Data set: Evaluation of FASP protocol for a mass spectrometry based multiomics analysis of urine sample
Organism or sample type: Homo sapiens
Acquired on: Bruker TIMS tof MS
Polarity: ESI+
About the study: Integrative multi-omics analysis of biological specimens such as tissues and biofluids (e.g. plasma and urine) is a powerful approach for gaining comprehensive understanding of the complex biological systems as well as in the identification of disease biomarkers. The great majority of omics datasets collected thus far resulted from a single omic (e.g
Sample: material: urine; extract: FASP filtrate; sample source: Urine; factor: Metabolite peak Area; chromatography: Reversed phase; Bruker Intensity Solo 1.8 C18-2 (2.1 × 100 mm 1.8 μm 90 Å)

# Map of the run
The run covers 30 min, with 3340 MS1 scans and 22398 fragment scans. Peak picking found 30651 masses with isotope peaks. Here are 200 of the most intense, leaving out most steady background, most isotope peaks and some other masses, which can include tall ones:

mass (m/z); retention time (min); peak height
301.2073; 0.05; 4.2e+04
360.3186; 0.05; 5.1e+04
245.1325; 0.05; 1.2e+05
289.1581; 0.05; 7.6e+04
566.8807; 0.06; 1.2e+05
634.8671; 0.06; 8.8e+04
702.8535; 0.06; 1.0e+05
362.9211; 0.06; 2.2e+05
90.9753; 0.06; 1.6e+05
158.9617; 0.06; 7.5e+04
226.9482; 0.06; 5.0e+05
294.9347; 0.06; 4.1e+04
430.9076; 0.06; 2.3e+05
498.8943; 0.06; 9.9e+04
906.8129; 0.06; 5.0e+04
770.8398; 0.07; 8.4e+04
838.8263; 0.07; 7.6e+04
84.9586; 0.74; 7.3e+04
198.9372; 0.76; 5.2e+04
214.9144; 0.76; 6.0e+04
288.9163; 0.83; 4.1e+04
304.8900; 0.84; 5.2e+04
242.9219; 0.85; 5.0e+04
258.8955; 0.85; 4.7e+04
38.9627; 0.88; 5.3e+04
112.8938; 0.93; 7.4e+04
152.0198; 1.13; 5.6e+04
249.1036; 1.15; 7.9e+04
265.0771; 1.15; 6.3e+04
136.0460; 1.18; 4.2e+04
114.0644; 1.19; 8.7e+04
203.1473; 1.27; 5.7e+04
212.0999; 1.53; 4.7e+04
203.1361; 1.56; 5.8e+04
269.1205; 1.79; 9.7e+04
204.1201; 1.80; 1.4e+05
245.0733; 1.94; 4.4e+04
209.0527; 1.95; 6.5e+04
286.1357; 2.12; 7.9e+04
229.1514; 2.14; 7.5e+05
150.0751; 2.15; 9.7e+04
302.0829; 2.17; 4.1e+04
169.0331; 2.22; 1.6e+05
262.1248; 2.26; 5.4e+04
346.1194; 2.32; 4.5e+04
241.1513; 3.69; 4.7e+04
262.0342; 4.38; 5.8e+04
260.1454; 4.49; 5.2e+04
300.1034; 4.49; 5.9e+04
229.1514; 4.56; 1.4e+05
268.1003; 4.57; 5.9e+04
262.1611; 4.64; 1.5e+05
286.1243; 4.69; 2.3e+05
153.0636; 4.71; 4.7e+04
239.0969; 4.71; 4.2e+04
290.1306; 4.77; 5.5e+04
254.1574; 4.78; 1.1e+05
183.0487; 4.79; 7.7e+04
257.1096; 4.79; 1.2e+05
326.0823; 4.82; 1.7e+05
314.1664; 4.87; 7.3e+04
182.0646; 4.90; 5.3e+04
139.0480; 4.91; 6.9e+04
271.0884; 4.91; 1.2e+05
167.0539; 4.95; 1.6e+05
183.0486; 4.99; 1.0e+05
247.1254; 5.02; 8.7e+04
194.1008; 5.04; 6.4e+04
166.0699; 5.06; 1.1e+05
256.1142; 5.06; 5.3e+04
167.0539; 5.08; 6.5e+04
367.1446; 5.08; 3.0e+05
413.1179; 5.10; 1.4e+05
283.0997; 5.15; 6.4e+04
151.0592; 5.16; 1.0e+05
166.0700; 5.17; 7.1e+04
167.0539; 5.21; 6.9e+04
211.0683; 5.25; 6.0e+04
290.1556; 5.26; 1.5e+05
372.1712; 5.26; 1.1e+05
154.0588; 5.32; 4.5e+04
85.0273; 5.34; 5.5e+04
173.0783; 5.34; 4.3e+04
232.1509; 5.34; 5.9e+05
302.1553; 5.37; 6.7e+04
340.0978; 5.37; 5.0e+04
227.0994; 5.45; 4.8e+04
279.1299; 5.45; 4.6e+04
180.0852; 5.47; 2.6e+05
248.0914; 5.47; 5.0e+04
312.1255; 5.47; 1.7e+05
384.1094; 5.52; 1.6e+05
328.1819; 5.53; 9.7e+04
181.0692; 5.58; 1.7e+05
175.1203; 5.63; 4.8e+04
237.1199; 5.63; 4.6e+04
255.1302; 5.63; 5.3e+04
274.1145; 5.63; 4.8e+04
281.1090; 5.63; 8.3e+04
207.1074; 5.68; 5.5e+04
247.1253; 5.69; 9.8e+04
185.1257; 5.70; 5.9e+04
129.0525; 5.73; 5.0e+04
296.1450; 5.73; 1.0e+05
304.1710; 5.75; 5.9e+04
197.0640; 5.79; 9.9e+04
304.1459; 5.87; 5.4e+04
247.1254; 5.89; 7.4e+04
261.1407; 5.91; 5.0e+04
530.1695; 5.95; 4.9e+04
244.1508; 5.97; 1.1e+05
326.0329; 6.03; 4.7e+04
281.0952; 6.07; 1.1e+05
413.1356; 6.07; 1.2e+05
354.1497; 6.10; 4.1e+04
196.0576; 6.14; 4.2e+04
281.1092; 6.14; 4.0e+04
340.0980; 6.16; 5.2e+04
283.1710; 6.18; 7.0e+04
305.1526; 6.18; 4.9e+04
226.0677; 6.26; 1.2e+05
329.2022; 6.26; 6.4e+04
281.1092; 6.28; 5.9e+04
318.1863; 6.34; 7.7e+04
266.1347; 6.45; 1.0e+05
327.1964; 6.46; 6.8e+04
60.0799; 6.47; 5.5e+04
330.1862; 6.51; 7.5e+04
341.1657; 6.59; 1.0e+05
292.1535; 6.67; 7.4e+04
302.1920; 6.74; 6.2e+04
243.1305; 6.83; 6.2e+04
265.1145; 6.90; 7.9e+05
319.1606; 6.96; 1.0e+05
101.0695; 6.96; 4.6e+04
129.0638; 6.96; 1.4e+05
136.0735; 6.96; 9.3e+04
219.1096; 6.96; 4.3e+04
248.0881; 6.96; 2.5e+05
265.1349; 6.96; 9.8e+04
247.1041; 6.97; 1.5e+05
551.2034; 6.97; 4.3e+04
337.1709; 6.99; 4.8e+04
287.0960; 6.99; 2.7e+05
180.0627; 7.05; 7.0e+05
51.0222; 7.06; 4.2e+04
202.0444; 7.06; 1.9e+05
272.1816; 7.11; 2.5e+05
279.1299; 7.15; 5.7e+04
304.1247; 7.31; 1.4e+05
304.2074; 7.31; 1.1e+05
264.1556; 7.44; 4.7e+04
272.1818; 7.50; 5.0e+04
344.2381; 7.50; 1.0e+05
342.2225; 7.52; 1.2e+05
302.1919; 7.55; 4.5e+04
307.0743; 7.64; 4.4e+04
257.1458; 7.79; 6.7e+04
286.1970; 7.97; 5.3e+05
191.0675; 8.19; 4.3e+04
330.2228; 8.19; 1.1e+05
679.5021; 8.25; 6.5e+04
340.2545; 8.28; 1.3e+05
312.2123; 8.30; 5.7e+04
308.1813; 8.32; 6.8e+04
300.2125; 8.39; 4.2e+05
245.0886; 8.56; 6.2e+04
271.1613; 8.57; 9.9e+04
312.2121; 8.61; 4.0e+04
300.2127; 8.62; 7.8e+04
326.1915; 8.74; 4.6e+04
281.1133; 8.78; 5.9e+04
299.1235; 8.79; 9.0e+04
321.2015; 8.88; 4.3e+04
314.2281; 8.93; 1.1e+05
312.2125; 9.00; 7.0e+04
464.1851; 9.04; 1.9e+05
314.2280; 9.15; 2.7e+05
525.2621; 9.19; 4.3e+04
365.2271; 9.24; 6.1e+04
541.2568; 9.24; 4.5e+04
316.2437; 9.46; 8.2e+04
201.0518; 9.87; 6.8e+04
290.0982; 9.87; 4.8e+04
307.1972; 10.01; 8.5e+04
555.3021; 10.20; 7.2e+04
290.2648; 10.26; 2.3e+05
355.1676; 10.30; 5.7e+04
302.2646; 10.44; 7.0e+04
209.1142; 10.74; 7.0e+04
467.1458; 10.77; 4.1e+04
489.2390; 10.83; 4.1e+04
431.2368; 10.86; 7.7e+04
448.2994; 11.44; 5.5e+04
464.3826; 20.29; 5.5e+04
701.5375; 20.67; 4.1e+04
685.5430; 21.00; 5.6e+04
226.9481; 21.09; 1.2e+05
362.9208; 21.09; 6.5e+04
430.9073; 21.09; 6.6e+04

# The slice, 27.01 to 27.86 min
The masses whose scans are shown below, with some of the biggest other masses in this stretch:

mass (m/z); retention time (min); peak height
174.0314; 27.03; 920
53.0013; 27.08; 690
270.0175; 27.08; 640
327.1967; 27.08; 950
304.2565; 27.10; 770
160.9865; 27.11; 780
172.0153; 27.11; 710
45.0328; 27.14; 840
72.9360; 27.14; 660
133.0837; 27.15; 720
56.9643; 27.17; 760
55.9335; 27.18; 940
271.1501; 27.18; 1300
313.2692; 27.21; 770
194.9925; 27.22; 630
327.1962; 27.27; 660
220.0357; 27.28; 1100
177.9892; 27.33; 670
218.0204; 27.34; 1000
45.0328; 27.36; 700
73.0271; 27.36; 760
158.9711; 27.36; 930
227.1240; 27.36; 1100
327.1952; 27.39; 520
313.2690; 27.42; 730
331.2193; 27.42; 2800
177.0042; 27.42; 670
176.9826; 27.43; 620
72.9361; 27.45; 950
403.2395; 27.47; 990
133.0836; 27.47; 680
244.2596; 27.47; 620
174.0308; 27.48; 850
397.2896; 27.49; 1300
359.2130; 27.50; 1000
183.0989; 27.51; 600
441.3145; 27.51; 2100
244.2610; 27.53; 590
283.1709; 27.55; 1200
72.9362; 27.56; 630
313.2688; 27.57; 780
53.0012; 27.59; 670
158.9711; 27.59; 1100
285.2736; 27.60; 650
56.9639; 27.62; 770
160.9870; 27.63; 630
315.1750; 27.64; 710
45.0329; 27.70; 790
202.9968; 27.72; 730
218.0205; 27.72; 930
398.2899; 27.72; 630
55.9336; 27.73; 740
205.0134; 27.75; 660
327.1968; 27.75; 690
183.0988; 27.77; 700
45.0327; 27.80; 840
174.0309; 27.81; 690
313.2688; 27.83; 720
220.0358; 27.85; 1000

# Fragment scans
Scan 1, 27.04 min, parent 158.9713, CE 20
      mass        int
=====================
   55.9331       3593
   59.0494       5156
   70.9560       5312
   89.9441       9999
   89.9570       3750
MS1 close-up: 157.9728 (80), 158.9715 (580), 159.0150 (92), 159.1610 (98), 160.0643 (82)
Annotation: Likely inorganic or metal-containing ion.

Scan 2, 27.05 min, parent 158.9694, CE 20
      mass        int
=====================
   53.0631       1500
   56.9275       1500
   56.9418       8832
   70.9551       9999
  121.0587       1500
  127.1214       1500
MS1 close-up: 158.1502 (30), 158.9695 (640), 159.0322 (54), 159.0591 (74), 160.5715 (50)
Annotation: Likely inorganic or metal-containing ion.

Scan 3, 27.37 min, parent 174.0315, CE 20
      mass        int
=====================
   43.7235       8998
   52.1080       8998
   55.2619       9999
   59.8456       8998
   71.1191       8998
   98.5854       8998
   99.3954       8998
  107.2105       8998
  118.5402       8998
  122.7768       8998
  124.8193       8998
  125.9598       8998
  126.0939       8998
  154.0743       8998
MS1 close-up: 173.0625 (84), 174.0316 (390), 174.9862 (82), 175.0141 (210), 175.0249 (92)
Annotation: Best ion formula, uncertain: C5H8N3O2S+. Much of the strong signal is not assigned to this ion.

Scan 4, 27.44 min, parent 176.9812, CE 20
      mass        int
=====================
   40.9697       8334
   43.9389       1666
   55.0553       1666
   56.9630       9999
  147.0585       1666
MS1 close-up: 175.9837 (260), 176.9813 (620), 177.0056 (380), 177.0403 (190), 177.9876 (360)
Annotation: Likely inorganic or metal-containing ion.

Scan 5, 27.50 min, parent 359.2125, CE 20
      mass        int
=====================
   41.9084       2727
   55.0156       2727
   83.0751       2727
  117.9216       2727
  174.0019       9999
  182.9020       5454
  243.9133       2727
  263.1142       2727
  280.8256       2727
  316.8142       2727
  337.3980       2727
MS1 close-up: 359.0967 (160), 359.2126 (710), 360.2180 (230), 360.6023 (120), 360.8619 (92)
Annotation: Best ion formula, uncertain: C20H32NaO4+. A better scan would help confirm this. Much of the strong signal is not assigned to this ion.

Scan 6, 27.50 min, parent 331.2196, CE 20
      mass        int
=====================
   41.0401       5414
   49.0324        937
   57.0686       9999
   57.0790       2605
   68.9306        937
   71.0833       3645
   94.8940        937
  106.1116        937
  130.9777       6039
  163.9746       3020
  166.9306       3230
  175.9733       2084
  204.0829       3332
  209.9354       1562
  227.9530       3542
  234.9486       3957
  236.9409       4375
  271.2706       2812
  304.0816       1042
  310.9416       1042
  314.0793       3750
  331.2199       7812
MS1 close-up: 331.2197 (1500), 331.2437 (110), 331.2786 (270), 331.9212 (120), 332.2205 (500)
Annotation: Low-mass fragments fit 71.0833 C5H11+, 57.0686 C4H9+, 41.0401 C3H5+. Formula: undetermined. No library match.

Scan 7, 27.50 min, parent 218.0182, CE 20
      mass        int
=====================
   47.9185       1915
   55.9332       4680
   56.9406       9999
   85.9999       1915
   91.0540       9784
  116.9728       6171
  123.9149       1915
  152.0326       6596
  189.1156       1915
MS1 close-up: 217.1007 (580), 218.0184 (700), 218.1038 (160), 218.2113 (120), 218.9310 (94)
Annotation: Likely inorganic or metal-containing ion. A better scan would help confirm this.

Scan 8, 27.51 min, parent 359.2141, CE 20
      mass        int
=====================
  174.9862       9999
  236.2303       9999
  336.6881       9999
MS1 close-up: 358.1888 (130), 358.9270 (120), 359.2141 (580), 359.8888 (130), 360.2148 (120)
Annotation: Best ion formula, uncertain: C20H32NaO4+. A better scan would help confirm this.

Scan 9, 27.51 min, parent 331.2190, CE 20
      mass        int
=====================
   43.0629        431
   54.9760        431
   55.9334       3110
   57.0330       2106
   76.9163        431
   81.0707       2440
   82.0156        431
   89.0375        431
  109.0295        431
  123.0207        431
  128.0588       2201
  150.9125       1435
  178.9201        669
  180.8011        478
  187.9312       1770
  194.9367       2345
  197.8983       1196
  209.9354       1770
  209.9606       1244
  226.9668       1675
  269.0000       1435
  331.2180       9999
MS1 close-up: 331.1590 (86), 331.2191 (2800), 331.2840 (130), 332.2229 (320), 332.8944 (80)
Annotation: Low-mass fragments fit 81.0707 C6H9+, 57.0330 C3H5O+. Formula: undetermined. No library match.

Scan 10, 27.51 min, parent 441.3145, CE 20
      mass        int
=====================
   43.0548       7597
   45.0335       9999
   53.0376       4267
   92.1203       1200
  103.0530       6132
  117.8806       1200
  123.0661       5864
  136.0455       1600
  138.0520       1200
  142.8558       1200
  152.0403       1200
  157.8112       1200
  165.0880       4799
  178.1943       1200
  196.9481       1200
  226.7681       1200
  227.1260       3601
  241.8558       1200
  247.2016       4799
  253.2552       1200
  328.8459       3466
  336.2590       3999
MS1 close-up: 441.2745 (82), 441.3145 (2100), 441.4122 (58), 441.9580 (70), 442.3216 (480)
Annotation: Low-mass fragments fit 45.0335 C2H5O+, 43.0548 C3H7+. Formula: undetermined. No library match.

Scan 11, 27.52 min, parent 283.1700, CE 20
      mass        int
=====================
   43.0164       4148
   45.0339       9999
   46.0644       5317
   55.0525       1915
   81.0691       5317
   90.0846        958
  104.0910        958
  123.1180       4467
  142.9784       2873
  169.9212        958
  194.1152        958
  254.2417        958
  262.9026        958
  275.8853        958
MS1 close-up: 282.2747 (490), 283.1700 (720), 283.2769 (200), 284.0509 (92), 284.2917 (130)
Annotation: Best ion formula, uncertain: C12H27O7+. A better scan would help confirm this.
Peaks:
- 123.1180 C9H15+
- 81.0691 C6H9+
- 55.0525 C4H7+
- 45.0339 C2H5O+
- 43.0164 C2H3O+
Candidates for C12H26O7 [M+H]+, with the chance of each:
- Hexaethylene glycol, OCCOCCOCCOCCOCCOCCO, p=0.21
- something else, p=0.79

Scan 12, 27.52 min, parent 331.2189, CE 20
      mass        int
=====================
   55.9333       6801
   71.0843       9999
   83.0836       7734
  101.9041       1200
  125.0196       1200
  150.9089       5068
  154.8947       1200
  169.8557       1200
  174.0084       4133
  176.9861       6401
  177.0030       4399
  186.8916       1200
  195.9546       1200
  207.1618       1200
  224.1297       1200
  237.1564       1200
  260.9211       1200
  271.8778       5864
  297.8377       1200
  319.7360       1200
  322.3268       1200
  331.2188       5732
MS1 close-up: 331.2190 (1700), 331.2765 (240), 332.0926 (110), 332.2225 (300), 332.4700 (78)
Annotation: Low-mass fragments fit 83.0836 C6H11+, 71.0843 C5H11+. Formula: undetermined. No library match.

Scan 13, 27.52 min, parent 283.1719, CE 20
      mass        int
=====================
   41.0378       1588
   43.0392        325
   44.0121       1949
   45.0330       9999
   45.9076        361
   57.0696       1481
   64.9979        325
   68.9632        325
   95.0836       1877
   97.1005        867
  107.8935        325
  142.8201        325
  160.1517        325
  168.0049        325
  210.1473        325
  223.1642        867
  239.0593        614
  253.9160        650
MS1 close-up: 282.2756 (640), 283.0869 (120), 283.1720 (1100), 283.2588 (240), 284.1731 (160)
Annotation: Best ion formula, uncertain: C12H27O7+. A better scan would help confirm this.
Peaks:
- 97.1005 C7H13+
- 95.0836 C7H11+
- 57.0696 C4H9+
- 45.0330 C2H5O+
- 41.0378 C3H5+
Candidates for C12H26O7 [M+H]+, with the chance of each:
- Hexaethylene glycol, OCCOCCOCCOCCOCCOCCO, p=0.21
- something else, p=0.79

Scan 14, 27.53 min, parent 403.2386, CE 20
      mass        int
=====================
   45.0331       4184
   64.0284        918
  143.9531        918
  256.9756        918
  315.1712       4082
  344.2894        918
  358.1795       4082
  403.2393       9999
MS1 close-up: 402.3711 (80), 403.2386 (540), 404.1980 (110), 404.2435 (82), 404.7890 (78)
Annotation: Mass differences fit C2H7N to 358.1795. Low-mass fragments fit 45.0331 C2H5O+. Formula: undetermined. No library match.

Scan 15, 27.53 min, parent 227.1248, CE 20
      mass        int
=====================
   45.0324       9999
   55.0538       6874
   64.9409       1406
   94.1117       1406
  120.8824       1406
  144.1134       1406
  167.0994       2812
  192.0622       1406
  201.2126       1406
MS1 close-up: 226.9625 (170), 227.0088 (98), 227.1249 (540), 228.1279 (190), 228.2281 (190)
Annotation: Low-mass fragments fit 55.0538 C4H7+, 45.0324 C2H5O+. Formula: undetermined. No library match.

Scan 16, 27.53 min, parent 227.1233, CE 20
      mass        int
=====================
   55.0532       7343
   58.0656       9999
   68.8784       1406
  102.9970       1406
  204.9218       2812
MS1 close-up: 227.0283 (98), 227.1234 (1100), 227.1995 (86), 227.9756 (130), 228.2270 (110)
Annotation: Low-mass fragments fit 58.0656 C3H8N+, 55.0532 C4H7+. Formula: undetermined. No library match.

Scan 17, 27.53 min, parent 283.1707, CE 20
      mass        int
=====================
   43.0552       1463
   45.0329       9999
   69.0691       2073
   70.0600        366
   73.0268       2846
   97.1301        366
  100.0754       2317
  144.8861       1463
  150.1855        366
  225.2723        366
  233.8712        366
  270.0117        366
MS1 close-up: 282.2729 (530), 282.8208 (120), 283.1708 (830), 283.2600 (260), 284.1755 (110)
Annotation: Best ion formula, uncertain: C12H27O7+. A better scan would help confirm this.
Peaks:
- 73.0268 C3H5O2+
- 69.0691 C5H9+
- 45.0329 C2H5O+
- 43.0552 C3H7+
Candidates for C12H26O7 [M+H]+, with the chance of each:
- Hexaethylene glycol, OCCOCCOCCOCCOCCOCCO, p=0.21
- something else, p=0.79

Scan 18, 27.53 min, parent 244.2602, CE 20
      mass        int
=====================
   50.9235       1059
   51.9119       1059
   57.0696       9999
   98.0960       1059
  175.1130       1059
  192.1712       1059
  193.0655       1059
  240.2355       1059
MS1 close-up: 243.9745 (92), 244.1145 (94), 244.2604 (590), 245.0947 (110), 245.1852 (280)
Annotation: Best ion formula, uncertain: C15H34NO+.
Peaks:
- 98.0960 C6H12N+
- 57.0696 C4H9+
Candidates for C15H33NO [M+H]+, with the chance of each:
- laurixamine, CCCCCCCCCCCCOCCCN, p=0.23
- something else, p=0.77

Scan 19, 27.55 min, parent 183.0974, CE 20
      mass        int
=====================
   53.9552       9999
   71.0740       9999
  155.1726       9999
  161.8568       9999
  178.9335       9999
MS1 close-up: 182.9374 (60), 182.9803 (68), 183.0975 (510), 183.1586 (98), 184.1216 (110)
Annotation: Best ion formula, uncertain: C6H11N6O+. Much of the strong signal is not assigned to this ion.

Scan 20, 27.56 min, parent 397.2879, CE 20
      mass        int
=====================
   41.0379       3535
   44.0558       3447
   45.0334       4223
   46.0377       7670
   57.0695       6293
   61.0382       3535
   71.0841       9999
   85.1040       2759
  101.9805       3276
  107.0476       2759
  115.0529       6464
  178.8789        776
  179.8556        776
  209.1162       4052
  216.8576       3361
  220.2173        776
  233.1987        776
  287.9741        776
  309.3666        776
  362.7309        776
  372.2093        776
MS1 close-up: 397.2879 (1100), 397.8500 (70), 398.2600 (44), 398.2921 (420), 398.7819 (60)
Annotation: Low-mass fragments fit 71.0841 C5H11+, 57.0695 C4H9+, 45.0334 C2H5O+, 41.0379 C3H5+. Formula: undetermined. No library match.

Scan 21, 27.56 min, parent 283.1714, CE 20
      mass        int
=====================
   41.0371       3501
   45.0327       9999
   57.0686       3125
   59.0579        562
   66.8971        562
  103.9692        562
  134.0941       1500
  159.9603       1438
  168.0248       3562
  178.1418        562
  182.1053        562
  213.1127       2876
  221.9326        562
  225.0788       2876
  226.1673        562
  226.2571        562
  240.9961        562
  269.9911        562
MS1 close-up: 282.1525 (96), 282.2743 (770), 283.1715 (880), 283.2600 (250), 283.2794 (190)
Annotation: Best ion formula, uncertain: C12H27O7+. A better scan would help confirm this.
Peaks:
- 213.1127 C11H17O4+
- 57.0686 C4H9+
- 45.0327 C2H5O+
- 41.0371 C3H5+
Candidates for C12H26O7 [M+H]+, with the chance of each:
- Hexaethylene glycol, OCCOCCOCCOCCOCCOCCO, p=0.21
- something else, p=0.79

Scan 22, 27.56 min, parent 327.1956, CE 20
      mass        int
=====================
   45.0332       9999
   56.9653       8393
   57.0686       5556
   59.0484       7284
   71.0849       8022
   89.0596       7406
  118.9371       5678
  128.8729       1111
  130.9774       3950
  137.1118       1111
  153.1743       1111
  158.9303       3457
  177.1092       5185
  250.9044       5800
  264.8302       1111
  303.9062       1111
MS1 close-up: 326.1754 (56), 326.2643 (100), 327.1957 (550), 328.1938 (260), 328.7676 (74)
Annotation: Low-mass fragments fit 89.0596 C4H9O2+, 71.0849 C5H11+, 59.0484 C3H7O+, 57.0686 C4H9+, 45.0332 C2H5O+. Possible markers: 89.0596 (polyethylene glycol unit). Formula: undetermined. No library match.

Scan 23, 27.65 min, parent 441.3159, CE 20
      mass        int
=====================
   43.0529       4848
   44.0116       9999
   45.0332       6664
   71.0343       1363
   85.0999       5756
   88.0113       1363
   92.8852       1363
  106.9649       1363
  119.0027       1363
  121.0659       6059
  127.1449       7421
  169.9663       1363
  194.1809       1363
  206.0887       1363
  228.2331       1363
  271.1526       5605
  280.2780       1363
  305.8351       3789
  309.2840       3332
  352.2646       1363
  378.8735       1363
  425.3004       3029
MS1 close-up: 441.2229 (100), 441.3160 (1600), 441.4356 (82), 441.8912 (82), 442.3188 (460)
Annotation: Low-mass fragments fit 85.0999 C6H13+, 45.0332 C2H5O+, 43.0529 C3H7+. Formula: undetermined. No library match.

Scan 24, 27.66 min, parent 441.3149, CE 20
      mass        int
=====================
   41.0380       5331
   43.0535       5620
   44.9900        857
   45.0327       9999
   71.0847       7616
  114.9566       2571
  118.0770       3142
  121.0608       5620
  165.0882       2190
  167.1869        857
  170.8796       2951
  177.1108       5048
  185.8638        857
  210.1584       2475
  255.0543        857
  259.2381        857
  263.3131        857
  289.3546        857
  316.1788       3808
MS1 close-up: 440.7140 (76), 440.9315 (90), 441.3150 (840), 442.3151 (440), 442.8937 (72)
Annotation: Low-mass fragments fit 71.0847 C5H11+, 45.0327 C2H5O+, 43.0535 C3H7+, 41.0380 C3H5+. Candidate ion formulas, none certain: C25H46O4P+, score 0.09. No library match.

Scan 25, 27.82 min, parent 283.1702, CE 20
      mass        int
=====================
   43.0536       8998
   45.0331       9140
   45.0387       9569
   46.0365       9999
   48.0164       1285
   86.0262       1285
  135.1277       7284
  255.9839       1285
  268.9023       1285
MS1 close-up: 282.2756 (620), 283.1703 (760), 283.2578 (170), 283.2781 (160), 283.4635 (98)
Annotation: Low-mass fragments fit 45.0331 C2H5O+, 43.0536 C3H7+. Formula: undetermined. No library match.

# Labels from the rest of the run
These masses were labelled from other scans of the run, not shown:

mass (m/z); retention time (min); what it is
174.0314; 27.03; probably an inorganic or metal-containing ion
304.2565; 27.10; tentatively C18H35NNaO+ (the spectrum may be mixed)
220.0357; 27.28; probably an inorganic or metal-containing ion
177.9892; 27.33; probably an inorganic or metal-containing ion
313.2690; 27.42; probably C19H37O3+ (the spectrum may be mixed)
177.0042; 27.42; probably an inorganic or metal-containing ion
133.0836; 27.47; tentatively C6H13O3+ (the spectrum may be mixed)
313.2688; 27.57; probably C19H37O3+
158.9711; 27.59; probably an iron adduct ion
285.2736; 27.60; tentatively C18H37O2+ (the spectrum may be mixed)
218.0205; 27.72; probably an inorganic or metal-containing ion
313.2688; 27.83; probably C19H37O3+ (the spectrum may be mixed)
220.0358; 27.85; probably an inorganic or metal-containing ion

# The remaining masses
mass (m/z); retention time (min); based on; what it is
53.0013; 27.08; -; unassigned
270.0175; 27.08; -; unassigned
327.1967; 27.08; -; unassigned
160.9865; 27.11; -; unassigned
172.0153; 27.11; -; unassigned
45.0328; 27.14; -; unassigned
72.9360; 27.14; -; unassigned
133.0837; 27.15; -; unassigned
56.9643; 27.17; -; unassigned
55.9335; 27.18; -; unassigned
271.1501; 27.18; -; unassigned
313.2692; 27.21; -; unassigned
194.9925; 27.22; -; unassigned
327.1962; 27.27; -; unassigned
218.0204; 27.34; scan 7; probably an inorganic or metal-containing ion
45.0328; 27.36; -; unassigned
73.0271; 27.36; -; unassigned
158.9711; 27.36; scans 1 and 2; probably an inorganic or metal-containing ion
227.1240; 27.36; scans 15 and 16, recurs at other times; unassigned (perhaps background, or a peak's tail)
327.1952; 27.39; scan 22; unassigned
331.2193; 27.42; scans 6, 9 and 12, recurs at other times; unassigned (perhaps background, or a peak's tail)
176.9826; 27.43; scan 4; probably an inorganic or metal-containing ion
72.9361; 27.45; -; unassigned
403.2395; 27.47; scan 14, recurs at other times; unassigned (perhaps background, or a peak's tail)
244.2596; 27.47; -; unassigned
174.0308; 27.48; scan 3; tentatively C5H8N3O2S+ (the spectrum may be mixed)
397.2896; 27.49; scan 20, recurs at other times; unassigned (perhaps background, or a peak's tail)
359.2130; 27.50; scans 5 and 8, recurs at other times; tentatively C20H32NaO4+ (the spectrum may be mixed) (perhaps background, or a peak's tail)
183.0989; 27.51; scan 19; tentatively C6H11N6O+ (the spectrum may be mixed)
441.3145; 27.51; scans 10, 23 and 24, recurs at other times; unassigned (perhaps background, or a peak's tail)
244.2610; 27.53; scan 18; tentatively C15H34NO+
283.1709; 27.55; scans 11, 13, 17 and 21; tentatively C12H27O7+
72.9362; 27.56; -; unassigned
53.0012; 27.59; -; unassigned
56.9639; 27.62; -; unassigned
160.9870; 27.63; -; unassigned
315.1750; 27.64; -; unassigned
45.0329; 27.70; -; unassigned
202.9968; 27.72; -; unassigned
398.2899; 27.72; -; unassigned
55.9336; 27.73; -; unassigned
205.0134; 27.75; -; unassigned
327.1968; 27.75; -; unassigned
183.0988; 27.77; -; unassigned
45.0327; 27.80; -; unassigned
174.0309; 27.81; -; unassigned